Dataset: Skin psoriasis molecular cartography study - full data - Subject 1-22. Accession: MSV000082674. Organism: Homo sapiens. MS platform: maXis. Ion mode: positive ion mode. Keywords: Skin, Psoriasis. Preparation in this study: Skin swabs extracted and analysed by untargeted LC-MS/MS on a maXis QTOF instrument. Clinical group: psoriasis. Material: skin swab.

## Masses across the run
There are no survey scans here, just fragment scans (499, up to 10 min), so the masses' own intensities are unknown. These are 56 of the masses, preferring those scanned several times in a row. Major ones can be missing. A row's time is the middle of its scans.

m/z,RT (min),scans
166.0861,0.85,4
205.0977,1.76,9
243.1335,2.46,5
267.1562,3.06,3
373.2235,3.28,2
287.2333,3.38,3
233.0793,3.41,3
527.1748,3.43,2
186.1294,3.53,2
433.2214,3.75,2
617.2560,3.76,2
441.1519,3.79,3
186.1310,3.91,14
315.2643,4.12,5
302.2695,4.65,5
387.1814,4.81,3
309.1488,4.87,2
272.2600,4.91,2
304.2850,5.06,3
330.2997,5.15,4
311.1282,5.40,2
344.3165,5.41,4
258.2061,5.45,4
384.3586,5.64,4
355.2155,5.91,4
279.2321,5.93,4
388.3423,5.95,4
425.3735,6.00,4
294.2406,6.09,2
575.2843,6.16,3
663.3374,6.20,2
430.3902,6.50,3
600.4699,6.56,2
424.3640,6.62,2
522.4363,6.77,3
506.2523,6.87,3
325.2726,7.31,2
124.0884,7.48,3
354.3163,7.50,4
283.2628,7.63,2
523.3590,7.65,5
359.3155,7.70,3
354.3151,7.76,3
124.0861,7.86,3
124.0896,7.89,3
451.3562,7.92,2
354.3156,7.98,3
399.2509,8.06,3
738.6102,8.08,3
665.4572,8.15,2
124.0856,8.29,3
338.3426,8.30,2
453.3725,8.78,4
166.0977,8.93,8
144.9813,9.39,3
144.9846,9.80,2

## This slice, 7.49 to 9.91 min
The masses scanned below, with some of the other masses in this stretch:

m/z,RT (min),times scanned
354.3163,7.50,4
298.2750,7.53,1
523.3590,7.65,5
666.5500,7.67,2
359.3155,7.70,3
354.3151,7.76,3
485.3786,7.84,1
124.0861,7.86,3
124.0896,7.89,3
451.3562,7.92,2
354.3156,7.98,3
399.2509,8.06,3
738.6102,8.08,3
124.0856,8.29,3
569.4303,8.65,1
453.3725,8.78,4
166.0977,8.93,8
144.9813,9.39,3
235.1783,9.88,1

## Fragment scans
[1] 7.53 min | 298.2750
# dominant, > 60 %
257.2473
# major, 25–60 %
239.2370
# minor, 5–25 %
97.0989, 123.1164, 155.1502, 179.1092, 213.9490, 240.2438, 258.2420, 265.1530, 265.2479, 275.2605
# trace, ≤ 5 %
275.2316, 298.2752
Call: Composition C18H36NO2+; not identified further. Confidence 0.95.
Assigned peaks: 123.1164: C9H15+ (loss of C9H21NO2); 239.2370: C16H31O+ (loss of C2H5NO); 257.2473: C16H33O2+ (loss of C2H3N); 258.2420: C15H32NO2+ (loss of C3H4); 298.2752: C18H36NO2+ (precursor)

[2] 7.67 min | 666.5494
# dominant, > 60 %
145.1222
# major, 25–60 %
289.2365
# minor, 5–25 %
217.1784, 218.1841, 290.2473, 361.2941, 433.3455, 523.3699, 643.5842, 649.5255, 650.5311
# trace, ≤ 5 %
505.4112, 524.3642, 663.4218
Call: Ion C36H76NO9+, likely [M+NH4]+ of C36H72O9; structure open. Confidence 0.81.
Possible structures for C36H72O9 [M+NH4]+ (probability): 1,6,11,16,21,26,31,36,41-nonaoxacyclopentatetracontane, C1CCOCCCCOCCCCOCCCCOCCCCOCCCCOCCCCOCCCCOCCCCOC1: 47%; CCC1COC(CC)COC(CC)COC(CC)COC(CC)COC(CC)COC(CC)COC(CC)COC(CC)CO1 (in silico): 3%; none of these: 50%
Assigned peaks: 145.1222: C8H17O2+; 217.1784: C12H25O3+; 289.2365: C16H33O4+; 290.2473: C19H32NO+; 361.2941: C20H41O5+; 505.4112: C28H57O7+ (loss of C8H19NO2); 649.5255: C36H73O9+ (loss of NH3)

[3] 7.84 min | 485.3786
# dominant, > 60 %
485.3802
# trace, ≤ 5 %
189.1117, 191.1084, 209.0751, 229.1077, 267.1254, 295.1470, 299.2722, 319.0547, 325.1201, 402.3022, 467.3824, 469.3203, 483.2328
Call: Tentative composition C26H54NaO6+. This ion alone may not settle the call.

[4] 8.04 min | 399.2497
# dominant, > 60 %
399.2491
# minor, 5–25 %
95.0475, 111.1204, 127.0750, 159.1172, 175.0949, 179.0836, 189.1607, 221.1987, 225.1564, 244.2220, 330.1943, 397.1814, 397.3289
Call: Tentative composition C23H36NaO4+. This scan alone may not settle the call.

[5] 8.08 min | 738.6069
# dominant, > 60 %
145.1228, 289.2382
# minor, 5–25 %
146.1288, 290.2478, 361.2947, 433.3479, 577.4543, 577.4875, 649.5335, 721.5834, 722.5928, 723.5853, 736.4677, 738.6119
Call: Tentative composition C40H84NO10+. Confidence 0.53.
Possible structures for C40H80O10 [M+NH4]+ (probability): 1,6,11,16,21,26,31,36,41,46-decaoxacyclopentacontane, C1CCOCCCCOCCCCOCCCCOCCCCOCCCCOCCCCOCCCCOCCCCOCCCCOC1: 48%; none of these: 52%
Assigned peaks: 145.1228: C8H17O2+; 289.2382: C16H33O4+; 290.2478: C19H32NO+; 361.2947: C20H41O5+; 721.5834: C40H81O10+ (loss of NH3); 738.6119: C40H84NO10+ (precursor)

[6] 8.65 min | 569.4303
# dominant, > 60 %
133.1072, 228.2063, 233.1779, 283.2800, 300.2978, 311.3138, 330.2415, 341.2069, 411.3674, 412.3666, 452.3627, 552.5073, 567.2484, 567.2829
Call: Formula: undetermined. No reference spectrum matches.

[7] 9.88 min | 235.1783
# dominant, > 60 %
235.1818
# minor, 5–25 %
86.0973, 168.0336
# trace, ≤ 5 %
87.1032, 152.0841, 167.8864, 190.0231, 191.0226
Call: Tentative composition C14H23N2O+. This scan alone may not settle the call.

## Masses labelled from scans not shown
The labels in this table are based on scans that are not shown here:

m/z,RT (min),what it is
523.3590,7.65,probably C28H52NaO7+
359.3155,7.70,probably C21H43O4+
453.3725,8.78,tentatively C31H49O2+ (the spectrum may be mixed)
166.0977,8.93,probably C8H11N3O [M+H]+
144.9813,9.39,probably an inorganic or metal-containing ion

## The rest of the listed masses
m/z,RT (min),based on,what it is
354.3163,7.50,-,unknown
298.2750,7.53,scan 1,C18H36NO2+
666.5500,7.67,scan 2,probably C36H72O9 [M+NH4]+
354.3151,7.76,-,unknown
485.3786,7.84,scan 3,tentatively C26H54NaO6+
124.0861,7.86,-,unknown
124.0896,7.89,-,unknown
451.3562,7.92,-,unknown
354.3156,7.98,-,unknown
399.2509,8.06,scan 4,tentatively C23H36NaO4+
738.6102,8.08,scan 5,tentatively C40H84NO10+
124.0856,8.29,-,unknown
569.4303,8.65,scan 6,unknown
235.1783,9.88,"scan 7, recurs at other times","tentatively C14H23N2O+ (perhaps background, or a peak's tail)"